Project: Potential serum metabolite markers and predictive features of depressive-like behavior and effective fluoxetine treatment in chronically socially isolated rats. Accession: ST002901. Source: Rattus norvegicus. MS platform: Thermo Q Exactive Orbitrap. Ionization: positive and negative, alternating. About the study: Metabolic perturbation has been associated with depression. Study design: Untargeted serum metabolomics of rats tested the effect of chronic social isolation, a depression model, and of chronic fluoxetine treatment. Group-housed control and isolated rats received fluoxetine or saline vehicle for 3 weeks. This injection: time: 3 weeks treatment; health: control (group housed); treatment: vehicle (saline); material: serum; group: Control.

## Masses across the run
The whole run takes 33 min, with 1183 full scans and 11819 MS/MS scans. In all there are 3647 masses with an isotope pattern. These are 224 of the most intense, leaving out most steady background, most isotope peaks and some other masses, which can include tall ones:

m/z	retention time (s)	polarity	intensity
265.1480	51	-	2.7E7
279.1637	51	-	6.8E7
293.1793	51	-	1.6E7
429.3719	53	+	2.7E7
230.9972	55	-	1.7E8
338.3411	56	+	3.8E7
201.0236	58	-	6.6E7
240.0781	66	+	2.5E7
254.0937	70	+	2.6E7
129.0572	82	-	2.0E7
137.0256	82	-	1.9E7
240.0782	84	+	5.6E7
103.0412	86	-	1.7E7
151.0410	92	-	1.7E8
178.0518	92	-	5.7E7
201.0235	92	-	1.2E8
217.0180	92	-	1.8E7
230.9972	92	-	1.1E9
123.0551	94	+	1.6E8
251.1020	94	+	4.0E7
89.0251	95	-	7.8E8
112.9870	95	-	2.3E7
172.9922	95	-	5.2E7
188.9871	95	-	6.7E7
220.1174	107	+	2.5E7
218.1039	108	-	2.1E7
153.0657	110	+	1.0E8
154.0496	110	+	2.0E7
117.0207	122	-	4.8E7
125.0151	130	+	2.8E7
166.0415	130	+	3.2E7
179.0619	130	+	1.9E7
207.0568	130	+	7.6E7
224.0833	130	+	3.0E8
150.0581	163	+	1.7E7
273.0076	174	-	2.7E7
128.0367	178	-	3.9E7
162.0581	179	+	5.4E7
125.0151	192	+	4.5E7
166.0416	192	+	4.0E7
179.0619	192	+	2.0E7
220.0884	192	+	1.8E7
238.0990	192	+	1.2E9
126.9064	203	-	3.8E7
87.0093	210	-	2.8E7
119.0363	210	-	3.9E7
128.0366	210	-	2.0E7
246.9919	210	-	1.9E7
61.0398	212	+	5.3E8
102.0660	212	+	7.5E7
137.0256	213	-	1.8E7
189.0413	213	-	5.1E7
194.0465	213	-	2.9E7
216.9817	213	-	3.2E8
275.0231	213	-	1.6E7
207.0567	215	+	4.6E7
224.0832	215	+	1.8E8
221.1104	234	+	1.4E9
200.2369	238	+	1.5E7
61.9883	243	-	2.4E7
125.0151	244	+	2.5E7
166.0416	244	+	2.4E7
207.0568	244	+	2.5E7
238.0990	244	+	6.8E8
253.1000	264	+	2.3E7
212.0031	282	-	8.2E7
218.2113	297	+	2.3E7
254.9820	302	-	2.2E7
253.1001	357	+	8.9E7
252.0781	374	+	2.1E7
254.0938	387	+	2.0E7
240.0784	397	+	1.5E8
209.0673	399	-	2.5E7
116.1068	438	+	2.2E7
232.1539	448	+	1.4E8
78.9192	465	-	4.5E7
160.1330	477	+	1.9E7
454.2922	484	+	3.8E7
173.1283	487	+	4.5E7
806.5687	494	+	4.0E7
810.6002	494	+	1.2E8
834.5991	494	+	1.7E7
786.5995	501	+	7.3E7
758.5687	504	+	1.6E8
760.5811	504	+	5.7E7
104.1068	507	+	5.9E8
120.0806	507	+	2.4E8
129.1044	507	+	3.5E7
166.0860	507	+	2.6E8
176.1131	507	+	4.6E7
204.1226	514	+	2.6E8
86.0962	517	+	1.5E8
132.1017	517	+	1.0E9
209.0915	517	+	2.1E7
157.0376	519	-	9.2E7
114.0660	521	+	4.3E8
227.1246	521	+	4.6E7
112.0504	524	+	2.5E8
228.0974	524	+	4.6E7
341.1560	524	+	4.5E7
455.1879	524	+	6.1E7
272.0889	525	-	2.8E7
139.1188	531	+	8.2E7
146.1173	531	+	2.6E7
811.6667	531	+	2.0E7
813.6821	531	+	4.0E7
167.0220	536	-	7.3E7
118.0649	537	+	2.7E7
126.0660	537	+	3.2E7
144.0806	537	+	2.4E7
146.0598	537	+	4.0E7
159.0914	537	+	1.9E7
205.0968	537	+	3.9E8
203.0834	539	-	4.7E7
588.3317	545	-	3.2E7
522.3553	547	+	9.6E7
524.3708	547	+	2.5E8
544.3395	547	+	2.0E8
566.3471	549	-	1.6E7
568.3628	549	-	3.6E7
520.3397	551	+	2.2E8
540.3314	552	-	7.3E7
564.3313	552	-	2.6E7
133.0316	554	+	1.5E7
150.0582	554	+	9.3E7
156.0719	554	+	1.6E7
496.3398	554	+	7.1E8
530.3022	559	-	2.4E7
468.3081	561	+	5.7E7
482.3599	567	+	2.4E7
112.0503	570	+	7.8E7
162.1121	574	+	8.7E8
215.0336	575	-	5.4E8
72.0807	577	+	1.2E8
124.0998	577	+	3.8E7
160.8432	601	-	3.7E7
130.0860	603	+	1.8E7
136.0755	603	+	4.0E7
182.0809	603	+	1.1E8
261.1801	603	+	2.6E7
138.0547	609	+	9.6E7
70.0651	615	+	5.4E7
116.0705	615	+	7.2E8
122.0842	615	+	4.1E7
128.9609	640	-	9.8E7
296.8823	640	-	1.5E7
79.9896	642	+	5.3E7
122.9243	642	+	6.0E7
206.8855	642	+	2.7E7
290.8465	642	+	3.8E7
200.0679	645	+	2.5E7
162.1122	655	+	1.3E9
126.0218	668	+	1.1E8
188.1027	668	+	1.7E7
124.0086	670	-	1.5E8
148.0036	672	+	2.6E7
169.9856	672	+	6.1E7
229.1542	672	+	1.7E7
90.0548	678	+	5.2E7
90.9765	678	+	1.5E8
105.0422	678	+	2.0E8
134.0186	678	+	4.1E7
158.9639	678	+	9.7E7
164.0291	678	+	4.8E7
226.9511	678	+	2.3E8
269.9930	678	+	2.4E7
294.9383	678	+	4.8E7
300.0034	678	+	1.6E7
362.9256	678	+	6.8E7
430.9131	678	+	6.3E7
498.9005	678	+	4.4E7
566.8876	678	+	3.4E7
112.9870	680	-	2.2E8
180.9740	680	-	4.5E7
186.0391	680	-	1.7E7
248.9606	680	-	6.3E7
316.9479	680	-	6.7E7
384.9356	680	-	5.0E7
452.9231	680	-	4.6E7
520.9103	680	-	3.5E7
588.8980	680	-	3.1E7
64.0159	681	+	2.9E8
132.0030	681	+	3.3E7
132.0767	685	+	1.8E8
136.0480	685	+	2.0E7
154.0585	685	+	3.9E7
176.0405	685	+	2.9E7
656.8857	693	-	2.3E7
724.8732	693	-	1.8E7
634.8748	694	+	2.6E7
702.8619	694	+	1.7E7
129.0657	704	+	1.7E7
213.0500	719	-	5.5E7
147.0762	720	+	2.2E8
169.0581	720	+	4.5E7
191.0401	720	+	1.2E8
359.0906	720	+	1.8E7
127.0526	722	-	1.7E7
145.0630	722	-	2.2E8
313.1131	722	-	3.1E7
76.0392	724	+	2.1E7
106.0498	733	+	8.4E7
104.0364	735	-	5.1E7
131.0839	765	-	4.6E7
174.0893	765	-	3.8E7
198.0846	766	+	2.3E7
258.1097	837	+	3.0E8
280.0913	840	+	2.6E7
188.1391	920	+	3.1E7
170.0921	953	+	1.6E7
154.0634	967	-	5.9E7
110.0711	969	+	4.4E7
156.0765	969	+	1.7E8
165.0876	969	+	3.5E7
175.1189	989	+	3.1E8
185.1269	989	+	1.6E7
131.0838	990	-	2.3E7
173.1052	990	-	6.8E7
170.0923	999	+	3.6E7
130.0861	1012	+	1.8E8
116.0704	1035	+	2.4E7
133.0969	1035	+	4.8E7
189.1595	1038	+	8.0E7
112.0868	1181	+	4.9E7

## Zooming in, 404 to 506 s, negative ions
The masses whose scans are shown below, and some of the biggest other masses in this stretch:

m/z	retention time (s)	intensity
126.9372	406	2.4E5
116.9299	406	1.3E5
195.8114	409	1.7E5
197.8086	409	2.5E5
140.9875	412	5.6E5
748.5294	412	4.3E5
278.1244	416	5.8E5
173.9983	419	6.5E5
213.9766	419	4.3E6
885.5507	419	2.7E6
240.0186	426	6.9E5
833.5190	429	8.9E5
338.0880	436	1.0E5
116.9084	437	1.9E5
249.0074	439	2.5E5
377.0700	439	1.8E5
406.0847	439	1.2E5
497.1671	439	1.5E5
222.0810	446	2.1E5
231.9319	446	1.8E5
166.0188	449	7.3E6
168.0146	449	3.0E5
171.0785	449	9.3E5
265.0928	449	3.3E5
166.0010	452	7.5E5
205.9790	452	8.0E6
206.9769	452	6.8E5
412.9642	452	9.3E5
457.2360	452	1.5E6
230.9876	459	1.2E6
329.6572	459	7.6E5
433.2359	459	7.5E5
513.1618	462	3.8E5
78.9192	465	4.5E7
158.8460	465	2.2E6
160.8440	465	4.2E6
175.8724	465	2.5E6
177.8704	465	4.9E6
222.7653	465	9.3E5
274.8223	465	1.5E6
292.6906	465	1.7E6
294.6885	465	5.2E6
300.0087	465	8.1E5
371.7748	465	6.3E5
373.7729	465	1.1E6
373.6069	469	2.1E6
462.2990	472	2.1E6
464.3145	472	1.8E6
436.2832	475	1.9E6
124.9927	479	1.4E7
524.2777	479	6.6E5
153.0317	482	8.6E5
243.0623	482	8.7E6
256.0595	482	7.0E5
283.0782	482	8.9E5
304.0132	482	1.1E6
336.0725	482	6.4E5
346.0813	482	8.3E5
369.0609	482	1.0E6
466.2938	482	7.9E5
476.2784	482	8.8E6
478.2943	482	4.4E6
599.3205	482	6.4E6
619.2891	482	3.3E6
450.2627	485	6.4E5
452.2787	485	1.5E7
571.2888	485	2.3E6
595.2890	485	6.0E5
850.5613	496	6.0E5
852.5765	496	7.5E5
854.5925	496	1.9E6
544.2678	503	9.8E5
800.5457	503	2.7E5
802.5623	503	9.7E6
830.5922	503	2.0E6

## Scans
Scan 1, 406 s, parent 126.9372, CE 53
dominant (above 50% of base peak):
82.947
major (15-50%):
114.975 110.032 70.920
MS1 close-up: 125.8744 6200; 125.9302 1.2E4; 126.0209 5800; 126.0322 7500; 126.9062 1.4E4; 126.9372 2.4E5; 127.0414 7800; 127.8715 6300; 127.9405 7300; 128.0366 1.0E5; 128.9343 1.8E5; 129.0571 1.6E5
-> Likely inorganic or metal-containing ion. Estimated probability 0.65.

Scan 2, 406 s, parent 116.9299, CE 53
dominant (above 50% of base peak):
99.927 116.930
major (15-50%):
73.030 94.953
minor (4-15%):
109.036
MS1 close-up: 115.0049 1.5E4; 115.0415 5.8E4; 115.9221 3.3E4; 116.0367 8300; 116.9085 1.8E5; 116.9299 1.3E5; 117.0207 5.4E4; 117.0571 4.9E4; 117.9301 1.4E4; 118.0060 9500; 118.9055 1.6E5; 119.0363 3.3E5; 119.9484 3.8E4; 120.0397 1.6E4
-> Likely inorganic or metal-containing ion. Estimated probability 0.65. The spectrum may be mixed.

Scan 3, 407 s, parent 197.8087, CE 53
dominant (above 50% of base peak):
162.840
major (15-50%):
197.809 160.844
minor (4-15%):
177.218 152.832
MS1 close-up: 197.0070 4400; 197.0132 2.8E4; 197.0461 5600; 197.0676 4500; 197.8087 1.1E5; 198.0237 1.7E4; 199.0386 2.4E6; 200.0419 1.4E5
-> Likely inorganic or metal-containing ion. Estimated probability 0.65.

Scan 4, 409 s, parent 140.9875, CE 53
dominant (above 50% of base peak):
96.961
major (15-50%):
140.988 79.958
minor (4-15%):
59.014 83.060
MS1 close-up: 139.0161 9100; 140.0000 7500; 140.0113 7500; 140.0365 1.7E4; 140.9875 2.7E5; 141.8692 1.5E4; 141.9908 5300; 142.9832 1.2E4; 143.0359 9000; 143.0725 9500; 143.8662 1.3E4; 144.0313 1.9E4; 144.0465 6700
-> Likely inorganic or metal-containing ion. Estimated probability 0.80.

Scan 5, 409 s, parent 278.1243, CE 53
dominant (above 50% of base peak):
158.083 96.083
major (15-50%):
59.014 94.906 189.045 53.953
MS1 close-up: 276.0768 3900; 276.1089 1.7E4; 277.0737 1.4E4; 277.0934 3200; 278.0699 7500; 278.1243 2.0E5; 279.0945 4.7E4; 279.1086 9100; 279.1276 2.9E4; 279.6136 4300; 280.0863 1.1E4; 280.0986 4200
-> Tentative composition C11H20NO7-. This scan alone may not settle the call. Estimated probability 0.73.
Annotated peaks:
158.083 = C7H12NO3- (C4H8O4 lost)
96.083 = C6H10N- (C5H10O7 lost)
59.014 = C2H3O2-

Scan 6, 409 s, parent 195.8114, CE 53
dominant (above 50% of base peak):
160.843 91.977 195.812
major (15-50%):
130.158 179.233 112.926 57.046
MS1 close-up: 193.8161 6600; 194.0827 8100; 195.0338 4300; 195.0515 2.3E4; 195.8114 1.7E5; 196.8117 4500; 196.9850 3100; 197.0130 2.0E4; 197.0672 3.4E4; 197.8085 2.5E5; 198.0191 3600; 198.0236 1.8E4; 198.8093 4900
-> Likely inorganic or metal-containing ion. Estimated probability 0.65.

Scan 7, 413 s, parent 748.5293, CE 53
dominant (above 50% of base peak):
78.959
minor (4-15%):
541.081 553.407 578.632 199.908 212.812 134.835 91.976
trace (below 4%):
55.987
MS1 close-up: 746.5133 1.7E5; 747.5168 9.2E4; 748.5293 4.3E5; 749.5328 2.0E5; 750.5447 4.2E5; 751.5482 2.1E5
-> Candidate ion formulas, none certain: C43H75NO7P-, score 0.35. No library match.

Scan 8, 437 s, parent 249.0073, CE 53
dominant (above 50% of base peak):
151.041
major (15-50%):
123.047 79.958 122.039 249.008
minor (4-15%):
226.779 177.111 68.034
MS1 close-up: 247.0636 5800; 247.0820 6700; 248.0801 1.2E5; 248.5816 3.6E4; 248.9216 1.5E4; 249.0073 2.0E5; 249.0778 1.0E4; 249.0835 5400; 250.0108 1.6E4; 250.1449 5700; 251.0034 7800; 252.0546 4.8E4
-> C8H9O7S-; most likely C8H10O7S as [M-H]-. No structure assigned. Estimated probability 0.85. Likely class: Organic sulfuric acids and derivatives.
Annotated peaks:
249.008 = C8H9O7S- precursor
151.041 = C8H7O3- (H2O4S lost)
Chance of each structure for C8H10O7S [M-H]-:
O=S(=O)(O)Oc1cc(C(O)CO)ccc1O (in silico) 0.14
3,4-Dihydroxyphenylglycol O-sulfate, O=S(=O)(O)Oc1ccc(C(O)CO)cc1O 0.10
something else 0.76

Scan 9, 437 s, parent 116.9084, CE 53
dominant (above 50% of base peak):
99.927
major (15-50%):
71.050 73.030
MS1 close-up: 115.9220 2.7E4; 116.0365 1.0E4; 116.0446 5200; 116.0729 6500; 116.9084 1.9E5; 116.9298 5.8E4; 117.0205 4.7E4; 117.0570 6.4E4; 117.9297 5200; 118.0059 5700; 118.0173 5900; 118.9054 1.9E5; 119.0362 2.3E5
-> Likely inorganic or metal-containing ion. This scan alone may not settle the call. Estimated probability 0.78.

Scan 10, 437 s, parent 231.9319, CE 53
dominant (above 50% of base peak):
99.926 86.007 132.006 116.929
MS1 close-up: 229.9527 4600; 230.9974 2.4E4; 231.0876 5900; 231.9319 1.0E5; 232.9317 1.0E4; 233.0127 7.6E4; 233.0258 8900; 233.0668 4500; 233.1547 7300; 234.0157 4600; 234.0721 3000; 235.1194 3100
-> Likely inorganic or metal-containing ion. This scan alone may not settle the call. Estimated probability 0.78.

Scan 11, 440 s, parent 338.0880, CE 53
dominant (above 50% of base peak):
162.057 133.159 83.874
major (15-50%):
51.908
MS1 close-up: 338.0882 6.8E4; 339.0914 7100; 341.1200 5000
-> Tentative composition C15H16NO8-. This scan alone may not settle the call. Some main peaks are unassigned, so the spectrum may be mixed.

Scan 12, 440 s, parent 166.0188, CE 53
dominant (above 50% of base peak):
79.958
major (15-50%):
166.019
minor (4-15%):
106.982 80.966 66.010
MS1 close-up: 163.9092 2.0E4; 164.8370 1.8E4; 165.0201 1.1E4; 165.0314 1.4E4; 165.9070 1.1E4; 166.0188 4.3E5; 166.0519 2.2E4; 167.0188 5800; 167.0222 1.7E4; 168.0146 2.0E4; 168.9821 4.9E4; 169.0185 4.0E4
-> Likely inorganic or metal-containing ion. Estimated probability 0.80.

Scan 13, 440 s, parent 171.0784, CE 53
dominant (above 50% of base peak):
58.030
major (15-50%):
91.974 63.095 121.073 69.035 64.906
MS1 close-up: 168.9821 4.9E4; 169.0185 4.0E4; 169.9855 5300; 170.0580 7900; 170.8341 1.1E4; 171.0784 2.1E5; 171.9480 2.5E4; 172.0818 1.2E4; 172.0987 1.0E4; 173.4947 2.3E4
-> Formula: undetermined. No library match.

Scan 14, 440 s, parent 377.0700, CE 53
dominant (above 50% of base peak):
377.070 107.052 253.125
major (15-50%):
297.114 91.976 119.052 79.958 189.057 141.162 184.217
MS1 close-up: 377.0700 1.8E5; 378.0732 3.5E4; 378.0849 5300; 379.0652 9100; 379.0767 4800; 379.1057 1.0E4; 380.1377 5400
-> Tentative composition C18H17O7S-. Estimated probability 0.66.
Annotated peaks:
377.070 = C18H17O7S- precursor
297.114 = C18H17O4- (SO3 lost)
253.125 = C17H17O2- (CO5S lost)
189.057 = C11H9O3- (C7H8O4S lost)
119.052 = C8H7O-
107.052 = C7H7O-
Chance of each structure for C18H18O7S [M-H]-:
Enterolactone 3''-sulfate, O=C1OCC(Cc2cccc(OS(=O)(=O)O)c2)C1Cc1cccc(O)c1 0.43
Enterolactone 3'-sulfate, O=C1OCC(Cc2cccc(O)c2)C1Cc1cccc(OS(=O)(=O)O)c1 0.09
something else 0.48

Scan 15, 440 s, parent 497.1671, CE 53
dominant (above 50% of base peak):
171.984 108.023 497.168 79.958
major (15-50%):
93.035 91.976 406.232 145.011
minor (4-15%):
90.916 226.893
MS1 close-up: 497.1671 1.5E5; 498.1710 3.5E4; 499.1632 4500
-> C24H33O7S2-; most likely C24H34O7S2 as [M-H]-. No structure assigned. Estimated probability 0.92. Likely class: Benzene and substituted derivatives. This scan alone may not settle the call.
Annotated peaks:
497.168 = C24H33O7S2- precursor
171.984 = C6H4O4S-•
108.023 = C6H4O2-•
93.035 = C6H5O-
Chance of each structure for C24H34O7S2 [M-H]-:
4-dodecyl-2-(4-sulfophenoxy)benzenesulfonic acid, CCCCCCCCCCCCc1ccc(S(=O)(=O)O)c(Oc2ccc(S(=O)(=O)O)cc2)c1 0.20
2-dodecyl-4-(4-sulfophenoxy)benzenesulfonic acid, CCCCCCCCCCCCc1cc(Oc2ccc(S(=O)(=O)O)cc2)ccc1S(=O)(=O)O 0.06
2-dodecyl-6-(4-sulfophenoxy)benzenesulfonic acid, CCCCCCCCCCCCc1cccc(Oc2ccc(S(=O)(=O)O)cc2)c1S(=O)(=O)O 0.06
2-dodecyl-3-(2-sulfophenoxy)benzenesulfonic acid, CCCCCCCCCCCCc1c(Oc2ccccc2S(=O)(=O)O)cccc1S(=O)(=O)O 0.05
5-dodecyl-2-(4-sulfophenoxy)benzenesulfonic acid, CCCCCCCCCCCCc1ccc(Oc2ccc(S(=O)(=O)O)cc2)c(S(=O)(=O)O)c1 0.03
something else 0.60

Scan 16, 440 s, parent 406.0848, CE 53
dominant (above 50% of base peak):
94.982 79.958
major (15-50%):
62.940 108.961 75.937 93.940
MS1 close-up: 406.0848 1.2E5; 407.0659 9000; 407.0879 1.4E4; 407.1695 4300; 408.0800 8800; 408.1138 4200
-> Likely inorganic or metal-containing ion. Estimated probability 0.65.

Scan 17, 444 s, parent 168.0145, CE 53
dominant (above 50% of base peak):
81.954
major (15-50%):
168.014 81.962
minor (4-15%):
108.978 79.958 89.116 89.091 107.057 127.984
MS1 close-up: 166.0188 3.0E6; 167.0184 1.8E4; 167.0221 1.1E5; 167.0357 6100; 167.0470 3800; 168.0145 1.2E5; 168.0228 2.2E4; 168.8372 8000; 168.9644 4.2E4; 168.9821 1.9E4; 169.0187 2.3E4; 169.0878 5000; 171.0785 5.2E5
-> Likely inorganic or metal-containing ion. Estimated probability 0.80.

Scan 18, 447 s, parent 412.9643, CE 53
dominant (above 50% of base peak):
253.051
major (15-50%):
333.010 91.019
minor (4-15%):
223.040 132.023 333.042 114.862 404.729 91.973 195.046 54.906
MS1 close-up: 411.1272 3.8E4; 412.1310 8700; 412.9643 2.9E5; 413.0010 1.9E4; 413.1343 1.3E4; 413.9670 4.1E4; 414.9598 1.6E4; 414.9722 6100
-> Composition C15H9O10S2-; not identified further. Some main peaks are unassigned, so the spectrum may be mixed.

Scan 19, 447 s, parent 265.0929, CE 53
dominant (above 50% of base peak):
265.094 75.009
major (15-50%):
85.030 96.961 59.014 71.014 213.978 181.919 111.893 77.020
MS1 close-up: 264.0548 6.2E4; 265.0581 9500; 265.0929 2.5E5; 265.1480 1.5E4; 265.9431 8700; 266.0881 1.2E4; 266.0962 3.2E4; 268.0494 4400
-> Tentative composition C10H17O8-. Estimated probability 0.66.
Annotated peaks:
265.094 = C10H17O8- precursor
85.030 = C4H5O2- (C6H12O6 lost)
75.009 = C2H3O3- (C8H14O5 lost)
71.014 = C3H3O2- (C7H14O6 lost)
59.014 = C2H3O2-
Chance of each structure:
2-(hydroxymethyl)-6-prop-2-enoxyoxane-3,4,5-triol, C=CCOC1OC(CO)C(O)C(O)C1O as [M+HCOO]- 0.11
COCC1OC(OC)C(O)C(OCC(=O)O)C1O as [M-H]- 0.04
COC1OC(COCC(=O)O)C(OC)C(O)C1O as [M-H]- 0.03
something else 0.82

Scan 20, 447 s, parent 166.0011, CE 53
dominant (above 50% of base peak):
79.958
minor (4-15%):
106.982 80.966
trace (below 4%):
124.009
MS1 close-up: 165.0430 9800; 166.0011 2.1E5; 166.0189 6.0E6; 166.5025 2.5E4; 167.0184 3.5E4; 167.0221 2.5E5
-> Likely multiply charged ion. This ion alone may not settle the call. Estimated probability 0.90. The spectrum may be mixed.

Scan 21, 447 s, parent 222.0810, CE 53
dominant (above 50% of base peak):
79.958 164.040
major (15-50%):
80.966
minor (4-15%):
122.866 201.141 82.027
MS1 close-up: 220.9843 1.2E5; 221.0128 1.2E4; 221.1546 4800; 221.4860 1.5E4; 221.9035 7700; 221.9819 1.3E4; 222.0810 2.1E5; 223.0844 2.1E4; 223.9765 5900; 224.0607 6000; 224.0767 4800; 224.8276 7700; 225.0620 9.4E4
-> Reads as calcium adduct ion (CaC10H16NO2-). Estimated probability 0.73.

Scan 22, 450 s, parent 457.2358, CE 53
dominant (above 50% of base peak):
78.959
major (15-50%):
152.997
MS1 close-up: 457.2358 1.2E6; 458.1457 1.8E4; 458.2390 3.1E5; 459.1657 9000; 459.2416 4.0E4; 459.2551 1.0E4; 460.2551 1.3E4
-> A weak lead: LPA 20:4, C23H39O7P, [M-H]-. This scan alone may not settle the call. Estimated probability 0.56.
Annotated peaks:
152.997 = C3H6O5P-
78.959 = O3P-

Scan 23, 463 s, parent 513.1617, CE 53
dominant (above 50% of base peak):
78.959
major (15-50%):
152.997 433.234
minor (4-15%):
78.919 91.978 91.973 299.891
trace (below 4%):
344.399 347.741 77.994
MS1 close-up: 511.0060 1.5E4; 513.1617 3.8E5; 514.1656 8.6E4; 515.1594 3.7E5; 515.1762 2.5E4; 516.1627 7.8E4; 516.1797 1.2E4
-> Candidate ion formulas, none certain: C27H30ClN2O4S-, score 0.12. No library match.

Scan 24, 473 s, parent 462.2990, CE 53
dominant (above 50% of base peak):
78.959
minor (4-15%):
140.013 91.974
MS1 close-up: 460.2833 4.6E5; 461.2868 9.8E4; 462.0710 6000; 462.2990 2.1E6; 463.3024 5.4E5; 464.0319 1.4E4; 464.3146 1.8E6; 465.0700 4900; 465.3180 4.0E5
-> C23H45NO6P-; most likely C23H46NO6P as [M-H]-. No structure assigned. This scan alone may not settle the call. Estimated probability 0.92.
Annotated peaks:
140.013 = C2H7NO4P-
78.959 = O3P-

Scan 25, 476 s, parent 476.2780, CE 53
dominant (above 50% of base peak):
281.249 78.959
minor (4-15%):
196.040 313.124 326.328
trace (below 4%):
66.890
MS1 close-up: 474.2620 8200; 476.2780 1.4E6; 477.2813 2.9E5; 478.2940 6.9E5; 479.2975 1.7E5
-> Probably LPE 18:2, C23H44NO7P, as [M-H]-. This scan alone may not settle the call. Estimated probability 0.80.
Annotated peaks:
281.249 = C18H33O2- (C5H10NO5P lost)
78.959 = O3P-

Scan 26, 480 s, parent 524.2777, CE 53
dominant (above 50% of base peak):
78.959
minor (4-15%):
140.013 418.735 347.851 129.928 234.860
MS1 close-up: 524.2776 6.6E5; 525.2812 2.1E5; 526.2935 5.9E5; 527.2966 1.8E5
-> Tentative composition C27H43NO7P-. Estimated probability 0.65.
Annotated peaks:
140.013 = C2H7NO4P-
78.959 = O3P-
Chance of each structure for C27H44NO7P [M-H]-:
GP-NAE 22:6, CCC=CCC=CCC=CCC=CCC=CCC=CCCC(=O)NCCOP(=O)(O)OCC(O)CO 0.39
something else 0.61

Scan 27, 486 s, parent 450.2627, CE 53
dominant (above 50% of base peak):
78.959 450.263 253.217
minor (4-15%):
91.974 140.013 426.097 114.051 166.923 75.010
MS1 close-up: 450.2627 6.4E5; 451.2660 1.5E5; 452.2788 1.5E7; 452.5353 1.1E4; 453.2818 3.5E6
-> [M-H]- of LPE 16:1, C21H42NO7P (rule-based lipid annotation).
Annotated peaks:
450.263 = C21H41NO7P- precursor
78.959 = O3P-
75.010 = C2H3O3-

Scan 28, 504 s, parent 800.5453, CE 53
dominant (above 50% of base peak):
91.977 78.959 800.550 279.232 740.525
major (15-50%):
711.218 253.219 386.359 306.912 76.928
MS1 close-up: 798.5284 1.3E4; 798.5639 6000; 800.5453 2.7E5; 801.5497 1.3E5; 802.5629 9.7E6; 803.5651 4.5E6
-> Lipid: PC 16:1_18:2 (C42H78NO8P, [M+HCOO]-). Chain lengths come from the fragments; sn-positions and double-bond positions are open.
Annotated peaks:
800.550 = C43H79NO10P- precursor
740.525 = C41H75NO8P- (C2H4O2 lost)
253.219 = C16H29O2-
78.959 = O3P-

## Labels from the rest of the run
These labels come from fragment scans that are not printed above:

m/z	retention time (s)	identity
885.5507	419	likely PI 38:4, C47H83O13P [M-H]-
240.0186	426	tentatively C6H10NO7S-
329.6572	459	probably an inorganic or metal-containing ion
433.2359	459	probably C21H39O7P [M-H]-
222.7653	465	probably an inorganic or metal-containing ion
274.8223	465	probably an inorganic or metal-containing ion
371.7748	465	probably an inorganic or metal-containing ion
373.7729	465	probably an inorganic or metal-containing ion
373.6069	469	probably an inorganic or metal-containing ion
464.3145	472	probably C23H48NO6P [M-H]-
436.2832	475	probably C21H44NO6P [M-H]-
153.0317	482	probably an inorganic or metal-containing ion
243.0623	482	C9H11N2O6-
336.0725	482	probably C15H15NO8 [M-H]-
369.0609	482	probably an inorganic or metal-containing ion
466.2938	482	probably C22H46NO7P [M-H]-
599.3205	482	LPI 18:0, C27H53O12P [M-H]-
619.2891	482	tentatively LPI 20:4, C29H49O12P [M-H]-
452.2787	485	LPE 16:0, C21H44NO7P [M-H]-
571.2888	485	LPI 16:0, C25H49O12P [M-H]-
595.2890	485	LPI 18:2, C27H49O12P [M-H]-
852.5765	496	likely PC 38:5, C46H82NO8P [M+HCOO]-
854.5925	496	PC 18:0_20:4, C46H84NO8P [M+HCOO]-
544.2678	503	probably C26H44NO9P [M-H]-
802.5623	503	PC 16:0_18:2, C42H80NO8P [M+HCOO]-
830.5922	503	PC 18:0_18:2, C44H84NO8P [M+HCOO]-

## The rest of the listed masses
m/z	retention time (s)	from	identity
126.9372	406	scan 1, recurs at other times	probably an inorganic or metal-containing ion (perhaps background, or a peak's tail)
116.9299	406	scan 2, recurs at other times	probably an inorganic or metal-containing ion (perhaps background, or a peak's tail)
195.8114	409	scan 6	probably an inorganic or metal-containing ion
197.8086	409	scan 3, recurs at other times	probably an inorganic or metal-containing ion (perhaps background, or a peak's tail)
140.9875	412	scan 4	probably an inorganic or metal-containing ion
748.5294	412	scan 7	unknown
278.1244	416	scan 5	tentatively C11H20NO7-
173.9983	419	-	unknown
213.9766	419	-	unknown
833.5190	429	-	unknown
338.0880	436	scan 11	tentatively C15H16NO8- (the spectrum may be mixed)
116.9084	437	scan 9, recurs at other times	probably an inorganic or metal-containing ion (perhaps background, or a peak's tail)
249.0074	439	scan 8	probably C8H10O7S [M-H]-
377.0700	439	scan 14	tentatively C18H17O7S-
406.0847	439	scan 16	probably an inorganic or metal-containing ion
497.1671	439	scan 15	probably C24H34O7S2 [M-H]-
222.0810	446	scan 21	probably a calcium adduct ion
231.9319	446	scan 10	probably an inorganic or metal-containing ion
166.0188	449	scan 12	probably an inorganic or metal-containing ion
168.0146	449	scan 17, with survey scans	probably an isotope peak of 166.0188
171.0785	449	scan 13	unknown
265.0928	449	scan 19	tentatively C10H17O8-
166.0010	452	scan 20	probably a multiply charged ion
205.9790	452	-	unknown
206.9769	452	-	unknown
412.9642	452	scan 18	probably C15H9O10S2- (the spectrum may be mixed)
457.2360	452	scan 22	tentatively LPA 20:4, C23H39O7P [M-H]-
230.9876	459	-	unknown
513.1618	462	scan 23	unknown
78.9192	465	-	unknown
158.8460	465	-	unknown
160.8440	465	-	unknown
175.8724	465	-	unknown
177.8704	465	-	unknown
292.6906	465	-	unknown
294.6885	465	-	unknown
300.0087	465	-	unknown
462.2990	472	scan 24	probably C23H46NO6P [M-H]-
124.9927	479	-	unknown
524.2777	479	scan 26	tentatively C27H43NO7P-
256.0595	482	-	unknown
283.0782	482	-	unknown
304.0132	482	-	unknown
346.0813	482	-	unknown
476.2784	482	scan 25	likely LPE 18:2, C23H44NO7P [M-H]-
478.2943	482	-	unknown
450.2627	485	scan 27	LPE 16:1, C21H42NO7P [M-H]-
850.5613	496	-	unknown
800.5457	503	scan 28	PC 16:1_18:2, C42H78NO8P [M+HCOO]-